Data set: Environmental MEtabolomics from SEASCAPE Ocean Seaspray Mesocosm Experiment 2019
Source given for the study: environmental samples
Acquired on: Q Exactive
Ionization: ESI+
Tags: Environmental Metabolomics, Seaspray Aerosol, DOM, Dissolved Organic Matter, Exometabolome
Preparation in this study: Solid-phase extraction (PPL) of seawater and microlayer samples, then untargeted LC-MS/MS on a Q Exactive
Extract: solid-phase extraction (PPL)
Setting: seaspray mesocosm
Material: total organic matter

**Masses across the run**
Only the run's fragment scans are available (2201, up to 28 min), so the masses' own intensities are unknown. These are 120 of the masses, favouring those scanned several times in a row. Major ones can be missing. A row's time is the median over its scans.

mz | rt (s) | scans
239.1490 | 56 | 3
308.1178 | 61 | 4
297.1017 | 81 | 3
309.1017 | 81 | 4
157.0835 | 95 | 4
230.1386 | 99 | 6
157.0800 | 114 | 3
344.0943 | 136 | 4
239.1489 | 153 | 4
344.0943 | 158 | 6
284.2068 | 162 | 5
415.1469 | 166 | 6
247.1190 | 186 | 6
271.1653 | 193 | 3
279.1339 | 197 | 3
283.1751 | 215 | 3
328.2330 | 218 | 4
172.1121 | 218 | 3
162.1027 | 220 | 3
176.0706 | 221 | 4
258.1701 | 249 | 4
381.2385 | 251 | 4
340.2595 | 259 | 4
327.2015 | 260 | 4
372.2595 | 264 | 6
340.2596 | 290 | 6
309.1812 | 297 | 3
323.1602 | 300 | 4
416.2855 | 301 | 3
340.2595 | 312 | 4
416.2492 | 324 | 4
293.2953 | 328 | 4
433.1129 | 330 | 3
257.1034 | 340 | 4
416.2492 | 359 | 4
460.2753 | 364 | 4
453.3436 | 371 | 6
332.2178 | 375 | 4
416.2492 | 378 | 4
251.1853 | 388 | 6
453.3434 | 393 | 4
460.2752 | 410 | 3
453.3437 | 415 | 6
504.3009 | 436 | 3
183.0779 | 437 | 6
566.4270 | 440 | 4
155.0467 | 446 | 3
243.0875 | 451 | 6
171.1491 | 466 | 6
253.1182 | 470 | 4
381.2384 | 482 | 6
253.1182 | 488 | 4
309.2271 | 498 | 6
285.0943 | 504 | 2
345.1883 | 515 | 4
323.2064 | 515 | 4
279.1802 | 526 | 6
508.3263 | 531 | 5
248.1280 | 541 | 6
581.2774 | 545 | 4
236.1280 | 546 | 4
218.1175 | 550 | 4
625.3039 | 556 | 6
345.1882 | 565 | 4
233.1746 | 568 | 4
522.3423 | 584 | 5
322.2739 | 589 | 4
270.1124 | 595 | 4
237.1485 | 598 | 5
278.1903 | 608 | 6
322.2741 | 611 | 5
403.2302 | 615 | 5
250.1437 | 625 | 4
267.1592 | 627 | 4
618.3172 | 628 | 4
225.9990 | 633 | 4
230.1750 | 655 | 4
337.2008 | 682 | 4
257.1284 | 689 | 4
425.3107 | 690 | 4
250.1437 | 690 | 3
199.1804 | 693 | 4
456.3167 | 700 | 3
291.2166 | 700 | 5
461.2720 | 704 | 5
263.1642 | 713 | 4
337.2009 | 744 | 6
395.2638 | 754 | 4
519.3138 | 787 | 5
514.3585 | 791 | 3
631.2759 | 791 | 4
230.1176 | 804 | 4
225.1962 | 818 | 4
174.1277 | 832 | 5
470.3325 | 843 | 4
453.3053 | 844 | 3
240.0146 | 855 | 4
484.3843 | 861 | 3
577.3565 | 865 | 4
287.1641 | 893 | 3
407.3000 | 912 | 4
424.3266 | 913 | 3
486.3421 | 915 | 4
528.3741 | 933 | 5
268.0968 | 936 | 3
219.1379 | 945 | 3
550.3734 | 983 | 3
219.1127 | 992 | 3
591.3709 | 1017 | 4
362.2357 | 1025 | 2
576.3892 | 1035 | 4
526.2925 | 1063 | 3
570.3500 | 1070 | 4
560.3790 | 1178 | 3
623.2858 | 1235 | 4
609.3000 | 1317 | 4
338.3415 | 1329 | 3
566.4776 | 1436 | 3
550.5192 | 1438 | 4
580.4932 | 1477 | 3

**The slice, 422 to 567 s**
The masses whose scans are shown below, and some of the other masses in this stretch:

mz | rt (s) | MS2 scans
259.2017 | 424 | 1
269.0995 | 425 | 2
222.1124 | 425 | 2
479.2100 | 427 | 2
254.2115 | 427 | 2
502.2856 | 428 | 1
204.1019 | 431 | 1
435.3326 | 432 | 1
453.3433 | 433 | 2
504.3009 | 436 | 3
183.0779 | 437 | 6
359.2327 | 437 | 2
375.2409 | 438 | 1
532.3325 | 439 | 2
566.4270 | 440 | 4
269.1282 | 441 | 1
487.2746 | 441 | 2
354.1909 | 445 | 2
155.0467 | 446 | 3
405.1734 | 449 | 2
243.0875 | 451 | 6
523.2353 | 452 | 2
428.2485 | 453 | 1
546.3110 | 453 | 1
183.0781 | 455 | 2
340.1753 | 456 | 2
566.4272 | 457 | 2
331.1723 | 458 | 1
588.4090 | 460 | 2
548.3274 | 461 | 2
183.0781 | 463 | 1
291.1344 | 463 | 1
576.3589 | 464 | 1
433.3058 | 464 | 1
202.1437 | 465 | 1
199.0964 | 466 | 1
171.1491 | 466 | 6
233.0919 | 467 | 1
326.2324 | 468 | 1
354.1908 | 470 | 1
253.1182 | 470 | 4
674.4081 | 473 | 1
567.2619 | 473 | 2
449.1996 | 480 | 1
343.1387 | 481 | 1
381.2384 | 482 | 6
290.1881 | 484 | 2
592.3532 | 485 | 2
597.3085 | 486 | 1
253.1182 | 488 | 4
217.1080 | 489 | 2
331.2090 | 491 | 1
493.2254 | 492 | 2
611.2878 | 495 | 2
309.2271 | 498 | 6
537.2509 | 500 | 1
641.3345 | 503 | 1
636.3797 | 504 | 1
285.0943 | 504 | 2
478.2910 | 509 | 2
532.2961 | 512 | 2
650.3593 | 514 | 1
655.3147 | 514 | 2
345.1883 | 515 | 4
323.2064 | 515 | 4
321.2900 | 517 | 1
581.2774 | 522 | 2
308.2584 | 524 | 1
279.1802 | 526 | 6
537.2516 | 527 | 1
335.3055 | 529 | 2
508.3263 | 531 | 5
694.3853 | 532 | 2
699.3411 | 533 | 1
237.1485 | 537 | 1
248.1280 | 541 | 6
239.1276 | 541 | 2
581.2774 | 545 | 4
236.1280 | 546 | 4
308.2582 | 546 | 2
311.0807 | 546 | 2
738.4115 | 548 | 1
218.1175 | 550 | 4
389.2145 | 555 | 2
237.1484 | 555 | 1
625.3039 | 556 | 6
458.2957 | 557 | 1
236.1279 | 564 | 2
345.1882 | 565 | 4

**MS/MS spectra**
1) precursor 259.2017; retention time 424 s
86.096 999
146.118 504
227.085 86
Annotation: Tentatively Leu-leu-ome, COC(=O)C(CC(C)C)NC(=O)C(N)CC(C)C or a related isomer (C13H26N2O3, [M+H]+). Likely class: Carboxylic acids and derivatives.
Fragment ions:
  86.096: C5H12N+
  146.118: C7H16NO2+

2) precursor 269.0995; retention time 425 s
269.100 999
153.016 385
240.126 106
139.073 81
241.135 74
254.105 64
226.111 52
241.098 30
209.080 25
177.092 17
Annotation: Likely formula C11H18O6 ([M+Na]+, ion C11H18NaO6+).
Fragment ions:
  139.073: C6H12NaO2+
  153.016: C5H6NaO4+
  177.092: C11H13O2+
  209.080: C11H13O4+
  269.100: precursor

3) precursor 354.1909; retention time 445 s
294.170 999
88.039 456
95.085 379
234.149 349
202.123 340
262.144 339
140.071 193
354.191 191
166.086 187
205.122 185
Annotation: Likely formula C18H27NO6 ([M+H]+, ion C18H28NO6+).
Chance of each structure for C18H27NO6 [M+H]+:
  COC(=O)CC1C(C(C)=CC=CC(C)C(=O)OC)CNC1C(=O)OC (in silico) (0.14)
  not listed (0.86)
Fragment ions:
  88.039: C3H6NO2+
  95.085: C7H11+
  140.071: C7H10NO2+
  166.086: C9H12NO2+
  202.123: C13H16NO+
  205.122: C13H17O2+
  234.149: C14H20NO2+
  262.144: C15H20NO3+ (C3H8O3 lost)
  294.170: C16H24NO4+ (C2H4O2 lost)
  354.191: precursor

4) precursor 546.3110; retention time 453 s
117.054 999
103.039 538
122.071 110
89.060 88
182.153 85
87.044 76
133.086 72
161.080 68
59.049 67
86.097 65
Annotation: Likely formula C23H44O13 ([M+NH4]+, ion C23H48NO13+).
Chance of each structure for C23H44O13 [M+NH4]+:
  CCOC(=O)COCCOCCOCCOCCOCCOCCOCCOCCOCC(=O)OC (in silico) (0.13)
  COC(=O)CCOCCOCCOCCOCCOCCOCCOCCOCCOCC(=O)OC (0.08)
  COC(=O)COCCOCCOCCOCCOCCOCCOCCOCCOCCOC(C)=O (0.06)
  CCOC(=O)CCOCCOCCOCCOCCOCCOCCOCCOCCOCC(=O)O (0.04)
  COC(=O)CCOCCOCCOCCOCCOCCOCCOCCOCCOCCC(=O)O (0.03)
  not listed (0.66)
Fragment ions:
  59.049: C3H7O+
  87.044: C4H7O2+
  89.060: C4H9O2+
  103.039: C4H7O3+
  117.054: C5H9O3+
  133.086: C6H13O3+
  161.080: C7H13O4+
  182.153: C11H20NO+

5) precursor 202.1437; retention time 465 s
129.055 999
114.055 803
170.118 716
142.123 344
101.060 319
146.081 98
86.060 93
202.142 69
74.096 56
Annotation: Likely formula C10H19NO3 ([M+H]+, ion C10H20NO3+).
Chance of each structure for C10H19NO3 [M+H]+:
  CCCCNC(=O)CCCC(=O)OC (in silico) (0.06)
  COC(=O)CCCC(=O)NCC(C)C (in silico) (0.05)
  not listed (0.89)
Fragment ions:
  74.096: C4H12N+
  86.060: C4H8NO+
  101.060: C5H9O2+
  114.055: C5H8NO2+ (C5H12O lost)
  129.055: C6H9O3+ (C4H11N lost)
  142.123: C8H16NO+ (C2H4O2 lost)
  146.081: C6H12NO3+ (C4H8 lost)
  170.118: C9H16NO2+ (CH4O lost)
  202.142: precursor

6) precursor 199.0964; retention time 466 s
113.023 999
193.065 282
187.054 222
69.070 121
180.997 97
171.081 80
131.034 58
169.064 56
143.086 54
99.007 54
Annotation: Likely formula C10H14O4 ([M+H]+, ion C10H15O4+).
Fragment ions:
  69.070: C5H9+
  99.007: C4H3O3+
  113.023: C5H5O3+ (C5H10O lost)
  131.034: C5H7O4+ (C5H8 lost)

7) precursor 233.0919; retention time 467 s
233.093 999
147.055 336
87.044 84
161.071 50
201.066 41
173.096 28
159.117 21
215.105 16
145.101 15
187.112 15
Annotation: Likely formula C12H12N2O3 ([M+H]+, ion C12H13N2O3+).
Chance of each structure for C12H12N2O3 [M+H]+:
  methyl 3-(4-oxoquinazolin-3-yl)propanoate, COC(=O)CCn1cnc2ccccc2c1=O (0.23)
  not listed (0.77)
Fragment ions:
  87.044: C4H7O2+
  145.101: C11H13+ (CN2O3 lost)
  147.055: C8H7N2O+ (C4H6O2 lost)
  161.071: C9H9N2O+ (C3H4O2 lost)
  201.066: C11H9N2O2+ (CH4O lost)
  233.093: precursor

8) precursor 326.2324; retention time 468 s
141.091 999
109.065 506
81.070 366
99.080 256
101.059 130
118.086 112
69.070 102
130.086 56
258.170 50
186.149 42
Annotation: Ion formula C18H32NO4+; adduct and structure open.
Fragment ions:
  69.070: C5H9+
  81.070: C6H9+
  99.080: C6H11O+
  101.059: C5H9O2+
  109.065: C7H9O+
  118.086: C5H12NO2+
  130.086: C6H12NO2+
  141.091: C8H13O2+
  186.149: C10H20NO2+
  258.170: C13H24NO4+ (C5H8 lost)

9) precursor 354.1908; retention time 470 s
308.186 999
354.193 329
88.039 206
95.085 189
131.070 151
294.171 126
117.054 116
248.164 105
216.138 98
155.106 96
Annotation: Likely formula C18H27NO6 ([M+H]+, ion C18H28NO6+).
Fragment ions:
  88.039: C3H6NO2+
  95.085: C7H11+
  117.054: C5H9O3+
  131.070: C6H11O3+
  155.106: C9H15O2+
  216.138: C14H18NO+
  248.164: C15H22NO2+
  308.186: C17H26NO4+ (CH2O2 lost)
  354.193: precursor

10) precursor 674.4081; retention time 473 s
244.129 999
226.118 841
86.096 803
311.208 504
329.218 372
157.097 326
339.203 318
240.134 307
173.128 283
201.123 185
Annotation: Ion formula C30H56N7O10+; adduct and structure open.
Fragment ions:
  86.096: C5H12N+
  157.097: C7H13N2O2+
  173.128: C8H17N2O2+
  201.123: C9H17N2O3+
  226.118: C10H16N3O3+
  240.134: C11H18N3O3+
  244.129: C10H18N3O4+
  311.208: C15H27N4O3+
  329.218: C15H29N4O4+
  339.203: C16H27N4O4+

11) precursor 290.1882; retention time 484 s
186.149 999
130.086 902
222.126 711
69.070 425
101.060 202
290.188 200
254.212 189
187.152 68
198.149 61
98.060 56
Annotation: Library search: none. Candidate ion formulas, none certain: C14H29NO3P+, score 0.32. Neutral losses: HCl to 254.212, C5H8 to 222.126. Fragments with one fitting formula: 130.086 C6H12NO2+, 101.060 C5H9O2+, 98.060 C5H8NO+, 69.070 C5H9+.

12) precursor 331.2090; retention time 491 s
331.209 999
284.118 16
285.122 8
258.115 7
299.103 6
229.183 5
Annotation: Ion formula C15H32NaO6+; adduct and structure open. Another ion of the same compound would help confirm this.

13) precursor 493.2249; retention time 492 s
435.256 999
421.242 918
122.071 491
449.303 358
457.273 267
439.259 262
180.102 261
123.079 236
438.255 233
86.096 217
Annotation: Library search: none. No formula scored well. Fragments with one fitting formula: 122.071 C6H8N3+, 86.096 C5H12N+.

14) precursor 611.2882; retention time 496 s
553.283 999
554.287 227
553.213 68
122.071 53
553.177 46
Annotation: [M+Na]+ of C25H48O15; best candidate, uncertain: COC(=O)COCCOCCOCCOCCOCCOCCOCCOCCOCCOCCOCC(=O)O. Likely class: Carboxylic acids and derivatives. Another ion of the same compound would help confirm this.
Fragment ions:
  553.283: C23H46NaO13+ (C2H2O2 lost)

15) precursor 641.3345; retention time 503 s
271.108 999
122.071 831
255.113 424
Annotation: Ion formula C27H54NaO15+; adduct and structure open. Another ion of the same compound would help confirm this.

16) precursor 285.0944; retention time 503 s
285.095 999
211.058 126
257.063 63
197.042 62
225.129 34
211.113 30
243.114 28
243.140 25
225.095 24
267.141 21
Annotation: Probably not a sample metabolite as such: calcium adduct ion, CaC11H21N2O2S+.

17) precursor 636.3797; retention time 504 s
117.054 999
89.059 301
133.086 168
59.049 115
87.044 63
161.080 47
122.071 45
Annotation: Likely COC(=O)COCCOCCOCCOCCOCCOCCOCCOCCOCCOCCOCCOCCO (C27H54O15, [M+NH4]+).
Chance of each structure for C27H54O15 [M+NH4]+:
  COC(=O)COCCOCCOCCOCCOCCOCCOCCOCCOCCOCCOCCOCCO (0.74)
  O=C(O)CCOCCOCCOCCOCCOCCOCCOCCOCCOCCOCCOCCOCCO (0.06)
  not listed (0.20)
Fragment ions:
  59.049: C3H7O+
  87.044: C4H7O2+
  89.059: C4H9O2+ from *CCOCCO
  117.054: C5H9O3+
  133.086: C6H13O3+ from *CCOCCOCCO
  161.080: C7H13O4+

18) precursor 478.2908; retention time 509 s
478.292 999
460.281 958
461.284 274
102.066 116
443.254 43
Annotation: Likely formula C25H39N3O6 ([M+H]+, ion C25H40N3O6+).
Fragment ions:
  102.066: C3H8N3O+
  443.254: C25H35N2O5+ (H2O + NH3 lost)
  460.281: C25H38N3O5+ (H2O lost)
  478.292: precursor

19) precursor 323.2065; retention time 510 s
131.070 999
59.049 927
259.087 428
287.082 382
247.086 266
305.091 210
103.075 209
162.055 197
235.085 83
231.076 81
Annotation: Likely formula C15H30O7 ([M+H]+, ion C15H31O7+).
Chance of each structure for C15H30O7 [M+H]+:
  CC(O)COC(C)COC(C)COC(C)COC(C)C(=O)O (in silico) (0.14)
  not listed (0.86)
Fragment ions:
  59.049: C3H7O+
  103.075: C5H11O2+
  131.070: C6H11O3+

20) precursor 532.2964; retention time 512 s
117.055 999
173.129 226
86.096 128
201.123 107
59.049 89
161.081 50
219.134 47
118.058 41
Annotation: Likely COC(=O)COCCOCCOCCOCCOCCOCCOCCOCCOCC(=O)OC (C22H42O13, [M+NH4]+).
Chance of each structure for C22H42O13 [M+NH4]+:
  COC(=O)COCCOCCOCCOCCOCCOCCOCCOCCOCC(=O)OC (0.71)
  O=C(O)CCOCCOCCOCCOCCOCCOCCOCCOCCOCCC(=O)O (0.03)
  not listed (0.26)
Fragment ions:
  59.049: C3H7O+
  117.055: C5H9O3+ from *CCOCC(=O)OC
  161.081: C7H13O4+ from *CCOCCOCC(=O)OC

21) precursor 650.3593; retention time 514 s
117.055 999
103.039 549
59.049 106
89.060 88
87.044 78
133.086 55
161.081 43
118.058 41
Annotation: Likely COC(=O)COCCOCCOCCOCCOCCOCCOCCOCCOCCOCCOCCOCC(=O)O (C27H52O16, [M+NH4]+).
Chance of each structure for C27H52O16 [M+NH4]+:
  COC(=O)COCCOCCOCCOCCOCCOCCOCCOCCOCCOCCOCCOCC(=O)O (0.71)
  not listed (0.29)
Fragment ions:
  59.049: C3H7O+
  87.044: C4H7O2+
  89.060: C4H9O2+
  103.039: C4H7O3+
  117.055: C5H9O3+ from *CCOCC(=O)OC
  133.086: C6H13O3+
  161.081: C7H13O4+ from *CCOCCOCC(=O)OC

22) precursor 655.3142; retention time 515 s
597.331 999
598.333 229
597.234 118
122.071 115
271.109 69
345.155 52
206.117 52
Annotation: Elutes with scan 21, and the two masses fit one molecule, C27H52O16, as [M+NH4]+ there and [M+Na]+ here. So this ion is probably C27H52NaO16+.

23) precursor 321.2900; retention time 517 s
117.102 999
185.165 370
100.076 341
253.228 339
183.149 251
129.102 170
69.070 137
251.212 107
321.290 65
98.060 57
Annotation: Best ion formula, uncertain: C20H37N2O+.
Fragment ions:
  69.070: C5H9+
  98.060: C5H8NO+
  100.076: C5H10NO+
  117.102: C5H13N2O+
  129.102: C6H13N2O+
  183.149: C10H19N2O+
  185.165: C10H21N2O+
  251.212: C15H27N2O+ (C5H10 lost)
  253.228: C15H29N2O+ (C5H8 lost)
  321.290: precursor

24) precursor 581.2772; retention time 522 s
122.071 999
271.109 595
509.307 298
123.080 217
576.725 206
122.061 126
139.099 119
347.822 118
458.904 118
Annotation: Best ion formula, uncertain: C24H46NaO14+. Another ion of the same compound would help confirm this.

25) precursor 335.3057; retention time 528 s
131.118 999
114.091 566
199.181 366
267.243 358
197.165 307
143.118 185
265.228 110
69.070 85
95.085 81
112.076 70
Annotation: Likely formula C21H38N2O ([M+H]+, ion C21H39N2O+).
Chance of each structure for C21H38N2O [M+H]+:
  CC(=O)NCCCCN(CC=C(C)C)CC=C(C)CCC=C(C)C (in silico) (0.15)
  not listed (0.85)
Fragment ions:
  69.070: C5H9+
  95.085: C7H11+
  112.076: C6H10NO+
  114.091: C6H12NO+
  131.118: C6H15N2O+
  143.118: C7H15N2O+
  197.165: C11H21N2O+
  199.181: C11H23N2O+
  265.228: C16H29N2O+ (C5H10 lost)
  267.243: C16H31N2O+ (C5H8 lost)

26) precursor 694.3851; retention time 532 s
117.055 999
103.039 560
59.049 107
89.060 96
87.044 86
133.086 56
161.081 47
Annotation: [M+NH4]+ of C29H56O17; best candidate, uncertain: COC(=O)COCCOCCOCCOCCOCCOCCOCCOCCOCCOCCOCCOCCOCC(=O)O.
Chance of each structure for C29H56O17 [M+NH4]+:
  COC(=O)COCCOCCOCCOCCOCCOCCOCCOCCOCCOCCOCCOCCOCC(=O)O (0.62)
  not listed (0.38)
Fragment ions:
  59.049: C3H7O+
  87.044: C4H7O2+
  89.060: C4H9O2+
  103.039: C4H7O3+
  117.055: C5H9O3+
  133.086: C6H13O3+
  161.081: C7H13O4+

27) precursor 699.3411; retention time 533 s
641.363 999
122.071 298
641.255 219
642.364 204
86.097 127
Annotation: Elutes with scan 26, and together they fit one molecule, C29H56O17, as [M+NH4]+ there and [M+Na]+ here. Going by this scan only: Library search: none. No formula scored well. Fragments with one fitting formula: 122.071 C6H8N3+, 86.097 C5H12N+.

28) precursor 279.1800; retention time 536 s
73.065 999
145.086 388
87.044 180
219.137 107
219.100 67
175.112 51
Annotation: Likely formula C13H26O6 ([M+H]+, ion C13H27O6+).
Fragment ions:
  73.065: C4H9O+
  87.044: C4H7O2+
  145.086: C7H13O3+
  175.112: C12H15O+

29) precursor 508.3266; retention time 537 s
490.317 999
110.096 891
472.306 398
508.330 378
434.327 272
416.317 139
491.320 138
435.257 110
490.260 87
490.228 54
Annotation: Likely formula C28H45NO7 ([M+H]+, ion C28H46NO7+).
Chance of each structure for C28H45NO7 [M+H]+:
  Borrelidin J, CC(CC(C)CC(C)C(O)C(C#N)=CC=CCC(O)C1CCCC1C(=O)O)CC(C)C(O)CC(=O)O (0.08)
  CC1CCC2N(C1)CC1C(C(O)C(O)C3(O)C1CC14OCC5(O)C(O)CCC1(C)C5CCC34)C2(C)O (in silico) (0.08)
  not listed (0.84)
Fragment ions:
  110.096: C7H12N+
  416.317: C26H42NO3+ (C2H4O4 lost)
  434.327: C26H44NO4+ (C2H2O3 lost)
  472.306: C28H42NO5+ (2 H2O lost)
  490.317: C28H44NO6+ (H2O lost)
  508.330: precursor

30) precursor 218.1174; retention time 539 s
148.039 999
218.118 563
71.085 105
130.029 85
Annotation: Ion formula C13H16NO2+; adduct and structure open.
Chance of each structure:
  2-pentylisoindole-1,3-dione, CCCCCN1C(=O)c2ccccc2C1=O as [M+H]+ (0.17)
  2-(2,2-dimethylpropyl)isoindole-1,3-dione, CC(C)(C)CN1C(=O)c2ccccc2C1=O as [M+H]+ (0.05)
  2-[(2S)-2-methylbutyl]isoindole-1,3-dione, CCC(C)CN1C(=O)c2ccccc2C1=O as [M+H]+ (0.05)
  2-(3-methylbutyl)isoindole-1,3-dione, CC(C)CCN1C(=O)c2ccccc2C1=O as [M+H]+ (0.05)
  2-(3-methylbutylcarbamoyl)benzoic acid, CC(C)CCNC(=O)c1ccccc1C(=O)O as [M+H-H2O]+ (0.03)
  not listed (0.65)
Fragment ions:
  71.085: C5H11+
  148.039: C8H6NO2+ (C5H10 lost)
  218.118: precursor

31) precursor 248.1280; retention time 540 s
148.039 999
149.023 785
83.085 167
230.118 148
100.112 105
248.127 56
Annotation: Likely 2-(cyclohexylcarbamoyl)benzoic acid, O=C(O)c1ccccc1C(=O)NC1CCCCC1 (C14H17NO3, [M+H]+).
Chance of each structure for C14H17NO3 [M+H]+:
  2-(cyclohexylcarbamoyl)benzoic acid, O=C(O)c1ccccc1C(=O)NC1CCCCC1 (0.76)
  not listed (0.24)
Fragment ions:
  83.085: C6H11+ from *C1CCCCC1
  100.112: C6H14N+ from *NC1CCCCC1
  148.039: C8H6NO2+
  149.023: C8H5O3+ from *C(=O)c1ccccc1C(=O)O
  230.118: C14H16NO2+ (H2O lost)
  248.127: precursor

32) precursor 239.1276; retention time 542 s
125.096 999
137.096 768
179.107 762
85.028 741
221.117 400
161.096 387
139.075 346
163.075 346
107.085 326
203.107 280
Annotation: Likely formula C13H18O4 ([M+H]+, ion C13H19O4+).
Fragment ions:
  85.028: C4H5O2+
  107.085: C8H11+
  125.096: C8H13O+
  137.096: C9H13O+
  139.075: C8H11O2+
  161.096: C11H13O+ (C2H6O3 lost)
  163.075: C10H11O2+ (C3H8O2 lost)
  179.107: C11H15O2+ (C2H4O2 lost)
  203.107: C13H15O2+ (2 H2O lost)
  221.117: C13H17O3+ (H2O lost)

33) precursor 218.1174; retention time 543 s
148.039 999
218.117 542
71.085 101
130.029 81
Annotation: Ion formula C13H16NO2+; adduct and structure open.
Chance of each structure:
  2-pentylisoindole-1,3-dione, CCCCCN1C(=O)c2ccccc2C1=O as [M+H]+ (0.17)
  2-(2,2-dimethylpropyl)isoindole-1,3-dione, CC(C)(C)CN1C(=O)c2ccccc2C1=O as [M+H]+ (0.05)
  2-[(2S)-2-methylbutyl]isoindole-1,3-dione, CCC(C)CN1C(=O)c2ccccc2C1=O as [M+H]+ (0.05)
  2-(3-methylbutyl)isoindole-1,3-dione, CC(C)CCN1C(=O)c2ccccc2C1=O as [M+H]+ (0.05)
  2-(3-methylbutylcarbamoyl)benzoic acid, CC(C)CCNC(=O)c1ccccc1C(=O)O as [M+H-H2O]+ (0.03)
  not listed (0.65)
Fragment ions:
  71.085: C5H11+
  148.039: C8H6NO2+ (C5H10 lost)
  218.117: precursor

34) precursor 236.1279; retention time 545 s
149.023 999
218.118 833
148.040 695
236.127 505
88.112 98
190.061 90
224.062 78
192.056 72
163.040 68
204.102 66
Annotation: Likely formula C13H17NO3 ([M+H]+, ion C13H18NO3+). Likely class: Benzene and substituted derivatives.
Chance of each structure for C13H17NO3 [M+H]+:
  2-(2-methylbutylcarbamoyl)benzoic acid, CCC(C)CNC(=O)c1ccccc1C(=O)O (0.20)
  2-(3-methylbutylcarbamoyl)benzoic acid, CC(C)CCNC(=O)c1ccccc1C(=O)O (0.05)
  not listed (0.75)
Fragment ions:
  88.112: C5H14N+
  148.040: C8H6NO2+ (C5H12O lost)
  149.023: C8H5O3+ (C5H13N lost)
  163.040: C9H7O3+ (C4H11N lost)
  204.102: C12H14NO2+ (CH4O lost)
  218.118: C13H16NO2+ (H2O lost)
  236.127: precursor

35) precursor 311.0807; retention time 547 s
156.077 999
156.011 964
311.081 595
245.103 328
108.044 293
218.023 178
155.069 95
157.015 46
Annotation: Level 2: Sulfadimethoxine | C12H14N4O4S | [M+H]+ | COc1cc(NS(=O)(=O)c2ccc(N)cc2)nc(OC)n1.
Fragment ions:
  108.044: C6H6NO+
  156.011: C6H6NO2S+ from *S(=O)(=O)c1ccc(N)cc1
  156.077: C6H10N3O2+ from *Nc1cc(OC)nc(OC)n1
  218.023: C6H8N3O4S+ from *S(=O)(=O)Nc1cc(OC)nc(OC)n1
  245.103: C12H13N4O2+ (H2O2S lost)
  311.081: precursor

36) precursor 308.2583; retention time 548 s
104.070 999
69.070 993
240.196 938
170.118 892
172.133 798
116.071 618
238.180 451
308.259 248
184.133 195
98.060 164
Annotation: Ion formula C19H34NO2+; adduct and structure open.
Fragment ions:
  69.070: C5H9+
  98.060: C5H8NO+
  104.070: C4H10NO2+
  116.071: C5H10NO2+
  170.118: C9H16NO2+
  172.133: C9H18NO2+
  184.133: C10H18NO2+
  238.180: C14H24NO2+ (C5H10 lost)
  240.196: C14H26NO2+ (C5H8 lost)
  308.259: precursor

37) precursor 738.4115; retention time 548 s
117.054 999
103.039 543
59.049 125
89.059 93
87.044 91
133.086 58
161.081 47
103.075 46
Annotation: [M+NH4]+ of C31H60O18; best candidate, uncertain: COC(=O)COCCOCCOCCOCCOCCOCCOCCOCCOCCOCCOCCOCCOCCOCC(=O)O. Likely class: Carboxylic acids and derivatives.
Chance of each structure for C31H60O18 [M+NH4]+:
  COC(=O)COCCOCCOCCOCCOCCOCCOCCOCCOCCOCCOCCOCCOCCOCC(=O)O (0.54)
  not listed (0.46)
Fragment ions:
  59.049: C3H7O+
  87.044: C4H7O2+
  89.059: C4H9O2+
  103.039: C4H7O3+
  103.075: C5H11O2+
  117.054: C5H9O3+
  133.086: C6H13O3+
  161.081: C7H13O4+

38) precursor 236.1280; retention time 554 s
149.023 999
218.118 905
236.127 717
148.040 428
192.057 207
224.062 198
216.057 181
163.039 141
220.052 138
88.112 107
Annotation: Likely formula C13H17NO3 ([M+H]+, ion C13H18NO3+).
Chance of each structure for C13H17NO3 [M+H]+:
  2-(2-methylbutylcarbamoyl)benzoic acid, CCC(C)CNC(=O)c1ccccc1C(=O)O (0.19)
  2-(3-methylbutylcarbamoyl)benzoic acid, CC(C)CCNC(=O)c1ccccc1C(=O)O (0.05)
  not listed (0.76)
Fragment ions:
  88.112: C5H14N+
  148.040: C8H6NO2+ (C5H12O lost)
  149.023: C8H5O3+ (C5H13N lost)
  163.039: C9H7O3+ (C4H11N lost)
  218.118: C13H16NO2+ (H2O lost)
  236.127: precursor

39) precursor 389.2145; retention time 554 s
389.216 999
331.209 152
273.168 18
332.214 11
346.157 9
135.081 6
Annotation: Likely formula C17H34O8 ([M+Na]+, ion C17H34NaO8+).
Chance of each structure for C17H34O8 [M+Na]+:
  CC(O)COC(C)COC(C)COC(C)COC(C)COCC(=O)O (in silico) (0.09)
  CC(CO)OCC(C)OCC(C)OCC(C)OCC(C)OCC(=O)O (in silico) (0.07)
  not listed (0.84)
Fragment ions:
  135.081: C9H11O+
  273.168: C12H26NaO5+
  331.209: C15H32NaO6+ (C2H2O2 lost)
  389.216: precursor

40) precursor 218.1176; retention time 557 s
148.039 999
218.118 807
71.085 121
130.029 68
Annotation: Comes out with scan 34, and the two masses fit one molecule, C13H17NO3, as [M+H]+ there and [M+H-H2O]+ here. That would make the ion C13H16NO2+.
Chance of each structure:
  2-pentylisoindole-1,3-dione, CCCCCN1C(=O)c2ccccc2C1=O as [M+H]+ (0.17)
  2-(2,2-dimethylpropyl)isoindole-1,3-dione, CC(C)(C)CN1C(=O)c2ccccc2C1=O as [M+H]+ (0.05)
  2-[(2S)-2-methylbutyl]isoindole-1,3-dione, CCC(C)CN1C(=O)c2ccccc2C1=O as [M+H]+ (0.05)
  2-(3-methylbutyl)isoindole-1,3-dione, CC(C)CCN1C(=O)c2ccccc2C1=O as [M+H]+ (0.05)
  2-(3-methylbutylcarbamoyl)benzoic acid, CC(C)CCNC(=O)c1ccccc1C(=O)O as [M+H-H2O]+ (0.03)
  not listed (0.65)
Fragment ions:
  71.085: C5H11+
  148.039: C8H6NO2+ (C5H10 lost)
  218.118: precursor

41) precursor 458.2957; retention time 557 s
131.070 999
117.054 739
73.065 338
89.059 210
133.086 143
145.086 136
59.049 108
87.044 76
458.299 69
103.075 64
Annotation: Likely formula C20H40O10 ([M+NH4]+, ion C20H44NO10+).
Fragment ions:
  59.049: C3H7O+
  73.065: C4H9O+
  87.044: C4H7O2+
  89.059: C4H9O2+
  103.075: C5H11O2+
  117.054: C5H9O3+
  131.070: C6H11O3+
  133.086: C6H13O3+
  145.086: C7H13O3+
  458.299: precursor

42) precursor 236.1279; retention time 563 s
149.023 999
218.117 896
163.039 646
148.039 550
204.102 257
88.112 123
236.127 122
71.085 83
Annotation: Likely formula C13H17NO3 ([M+H]+, ion C13H18NO3+). Likely class: Benzene and substituted derivatives.
Chance of each structure for C13H17NO3 [M+H]+:
  2-(2-methylbutylcarbamoyl)benzoic acid, CCC(C)CNC(=O)c1ccccc1C(=O)O (0.20)
  2-(3-methylbutylcarbamoyl)benzoic acid, CC(C)CCNC(=O)c1ccccc1C(=O)O (0.05)
  not listed (0.75)
Fragment ions:
  71.085: C5H11+
  88.112: C5H14N+
  148.039: C8H6NO2+ (C5H12O lost)
  149.023: C8H5O3+ (C5H13N lost)
  163.039: C9H7O3+ (C4H11N lost)
  204.102: C12H14NO2+ (CH4O lost)
  218.117: C13H16NO2+ (H2O lost)
  236.127: precursor

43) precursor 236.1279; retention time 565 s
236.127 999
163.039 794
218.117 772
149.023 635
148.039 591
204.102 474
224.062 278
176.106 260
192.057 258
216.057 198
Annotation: Likely formula C13H17NO3 ([M+H]+, ion C13H18NO3+).
Chance of each structure for C13H17NO3 [M+H]+:
  2-(3-methylbutylcarbamoyl)benzoic acid, CC(C)CCNC(=O)c1ccccc1C(=O)O (0.14)
  2-(2-methylbutylcarbamoyl)benzoic acid, CCC(C)CNC(=O)c1ccccc1C(=O)O (0.13)
  not listed (0.73)
Fragment ions:
  148.039: C8H6NO2+ (C5H12O lost)
  149.023: C8H5O3+ (C5H13N lost)
  163.039: C9H7O3+ (C4H11N lost)
  176.106: C11H14NO+ (C2H4O2 lost)
  204.102: C12H14NO2+ (CH4O lost)
  218.117: C13H16NO2+ (H2O lost)
  236.127: precursor

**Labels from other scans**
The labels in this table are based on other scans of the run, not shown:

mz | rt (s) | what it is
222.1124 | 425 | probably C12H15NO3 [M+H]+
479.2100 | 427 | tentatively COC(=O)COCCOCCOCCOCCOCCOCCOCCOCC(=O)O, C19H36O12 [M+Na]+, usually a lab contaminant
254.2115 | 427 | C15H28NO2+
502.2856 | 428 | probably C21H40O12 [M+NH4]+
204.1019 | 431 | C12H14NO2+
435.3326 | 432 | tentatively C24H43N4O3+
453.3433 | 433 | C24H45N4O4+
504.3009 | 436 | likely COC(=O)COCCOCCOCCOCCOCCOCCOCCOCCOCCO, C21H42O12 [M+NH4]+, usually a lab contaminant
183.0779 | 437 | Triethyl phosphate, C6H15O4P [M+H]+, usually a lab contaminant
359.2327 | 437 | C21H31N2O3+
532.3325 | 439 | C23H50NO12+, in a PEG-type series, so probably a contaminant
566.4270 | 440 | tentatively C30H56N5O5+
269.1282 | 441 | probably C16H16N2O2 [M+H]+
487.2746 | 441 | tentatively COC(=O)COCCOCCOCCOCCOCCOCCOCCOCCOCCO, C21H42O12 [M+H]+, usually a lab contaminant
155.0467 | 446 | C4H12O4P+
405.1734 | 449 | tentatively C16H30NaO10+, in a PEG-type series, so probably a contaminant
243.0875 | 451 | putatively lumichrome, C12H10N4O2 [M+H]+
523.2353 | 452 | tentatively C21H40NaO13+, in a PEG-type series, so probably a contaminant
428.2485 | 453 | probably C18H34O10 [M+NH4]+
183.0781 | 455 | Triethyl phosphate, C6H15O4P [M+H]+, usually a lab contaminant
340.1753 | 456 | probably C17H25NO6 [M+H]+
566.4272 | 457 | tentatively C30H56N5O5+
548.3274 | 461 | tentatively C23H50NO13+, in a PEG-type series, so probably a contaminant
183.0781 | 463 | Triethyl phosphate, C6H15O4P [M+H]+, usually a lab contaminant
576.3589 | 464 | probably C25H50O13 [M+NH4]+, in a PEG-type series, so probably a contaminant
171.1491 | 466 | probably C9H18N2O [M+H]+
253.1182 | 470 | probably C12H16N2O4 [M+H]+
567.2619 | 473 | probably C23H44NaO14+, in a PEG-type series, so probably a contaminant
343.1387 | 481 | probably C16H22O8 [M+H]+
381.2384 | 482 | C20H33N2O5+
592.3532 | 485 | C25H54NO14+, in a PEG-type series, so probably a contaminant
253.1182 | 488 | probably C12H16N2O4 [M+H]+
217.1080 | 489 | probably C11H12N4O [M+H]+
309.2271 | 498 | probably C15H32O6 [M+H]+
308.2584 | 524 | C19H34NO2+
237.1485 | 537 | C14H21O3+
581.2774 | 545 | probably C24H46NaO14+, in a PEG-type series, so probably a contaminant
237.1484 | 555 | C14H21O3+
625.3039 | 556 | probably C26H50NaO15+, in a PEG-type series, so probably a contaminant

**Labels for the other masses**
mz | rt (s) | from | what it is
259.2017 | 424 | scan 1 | tentatively Leu-leu-ome or an isomer, C13H26N2O3 [M+H]+
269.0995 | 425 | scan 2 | probably C11H18O6 [M+Na]+
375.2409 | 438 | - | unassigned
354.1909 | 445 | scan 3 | probably C18H27NO6 [M+H]+
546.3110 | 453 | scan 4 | probably C23H44O13 [M+NH4]+
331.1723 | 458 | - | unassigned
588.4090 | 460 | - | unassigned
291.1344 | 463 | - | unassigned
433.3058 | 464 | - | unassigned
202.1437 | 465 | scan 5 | probably C10H19NO3 [M+H]+
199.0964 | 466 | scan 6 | probably C10H14O4 [M+H]+
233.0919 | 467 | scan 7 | probably C12H12N2O3 [M+H]+
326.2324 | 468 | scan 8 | C18H32NO4+
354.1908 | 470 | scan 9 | probably C18H27NO6 [M+H]+
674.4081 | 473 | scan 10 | C30H56N7O10+
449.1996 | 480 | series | probably an ethoxylated polymer, in a series 44.026 Da apart in neutral mass
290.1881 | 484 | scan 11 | unassigned
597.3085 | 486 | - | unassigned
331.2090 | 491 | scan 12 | probably C15H32NaO6+
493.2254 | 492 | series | probably an ethoxylated polymer, in a series 44.026 Da apart in neutral mass
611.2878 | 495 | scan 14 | tentatively COC(=O)COCCOCCOCCOCCOCCOCCOCCOCCOCCOCCOCC(=O)O, C25H48O15 [M+Na]+, usually a lab contaminant
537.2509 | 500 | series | probably an ethoxylated polymer, in a series 44.026 Da apart in neutral mass
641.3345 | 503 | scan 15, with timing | probably [M+Na]+ of the molecule that gives 636.3797 (C27H54O15), usually a lab contaminant
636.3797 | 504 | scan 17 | likely COC(=O)COCCOCCOCCOCCOCCOCCOCCOCCOCCOCCOCCOCCO, C27H54O15 [M+NH4]+, usually a lab contaminant
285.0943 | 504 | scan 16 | probably a calcium adduct ion
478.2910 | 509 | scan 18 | probably C25H39N3O6 [M+H]+
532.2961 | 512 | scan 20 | likely COC(=O)COCCOCCOCCOCCOCCOCCOCCOCCOCC(=O)OC, C22H42O13 [M+NH4]+, usually a lab contaminant
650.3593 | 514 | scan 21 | likely COC(=O)COCCOCCOCCOCCOCCOCCOCCOCCOCCOCCOCCOCC(=O)O, C27H52O16 [M+NH4]+, usually a lab contaminant
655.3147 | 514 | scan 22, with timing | probably [M+Na]+ of the molecule that gives 650.3593 (C27H52O16), usually a lab contaminant
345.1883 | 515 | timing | probably [M+Na]+ of the molecule that gives 323.2064 (C15H30O7)
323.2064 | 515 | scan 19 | probably C15H30O7 [M+H]+
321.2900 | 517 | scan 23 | tentatively C20H37N2O+
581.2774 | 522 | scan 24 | tentatively C24H46NaO14+, in a PEG-type series, so probably a contaminant
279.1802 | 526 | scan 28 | probably C13H26O6 [M+H]+
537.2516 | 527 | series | probably an ethoxylated polymer, in a series 44.026 Da apart in neutral mass
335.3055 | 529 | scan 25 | probably C21H38N2O [M+H]+
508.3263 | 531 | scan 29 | probably C28H45NO7 [M+H]+
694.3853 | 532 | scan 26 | tentatively COC(=O)COCCOCCOCCOCCOCCOCCOCCOCCOCCOCCOCCOCCOCC(=O)O, C29H56O17 [M+NH4]+, usually a lab contaminant
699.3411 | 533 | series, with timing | probably [M+Na]+ of the molecule that gives 694.3853 (C29H56O17), usually a lab contaminant
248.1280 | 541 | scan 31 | likely 2-(cyclohexylcarbamoyl)benzoic acid, C14H17NO3 [M+H]+
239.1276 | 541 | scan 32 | probably C13H18O4 [M+H]+
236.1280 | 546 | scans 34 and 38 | probably C13H17NO3 [M+H]+
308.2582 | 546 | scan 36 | C19H34NO2+
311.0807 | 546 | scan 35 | putatively Sulfadimethoxine, C12H14N4O4S [M+H]+, often an added standard
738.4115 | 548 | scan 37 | tentatively COC(=O)COCCOCCOCCOCCOCCOCCOCCOCCOCCOCCOCCOCCOCCOCC(=O)O, C31H60O18 [M+NH4]+, usually a lab contaminant
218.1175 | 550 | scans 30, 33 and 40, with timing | probably [M+H-H2O]+ of the molecule that gives 236.1280 (C13H17NO3)
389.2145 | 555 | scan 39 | probably C17H34O8 [M+Na]+
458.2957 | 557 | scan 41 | probably C20H40O10 [M+NH4]+
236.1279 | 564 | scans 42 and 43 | probably C13H17NO3 [M+H]+
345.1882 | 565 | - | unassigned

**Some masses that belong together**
- At 504 s, 2 masses probably come from one molecule, likely COC(=O)COCCOCCOCCOCCOCCOCCOCCOCCOCCOCCOCCOCCO (C27H54O15), usually a lab contaminant: 636.3797 [M+NH4]+ and 641.3345 [M+Na]+.
- At 514 s, 2 masses probably come from one molecule, likely COC(=O)COCCOCCOCCOCCOCCOCCOCCOCCOCCOCCOCCOCC(=O)O (C27H52O16), usually a lab contaminant: 650.3593 [M+NH4]+ and 655.3147 [M+Na]+.
- At 515 s, 2 masses probably come from one molecule, C15H30O7: 323.2064 [M+H]+ and 345.1883 [M+Na]+.
- At 532 s, 2 masses probably come from one molecule, tentatively COC(=O)COCCOCCOCCOCCOCCOCCOCCOCCOCCOCCOCCOCCOCC(=O)O (C29H56O17), usually a lab contaminant: 694.3853 [M+NH4]+ and 699.3411 [M+Na]+.
- At 546 s, 2 masses probably come from one molecule, C13H17NO3: 236.1280 [M+H]+ and 218.1175 [M+H-H2O]+.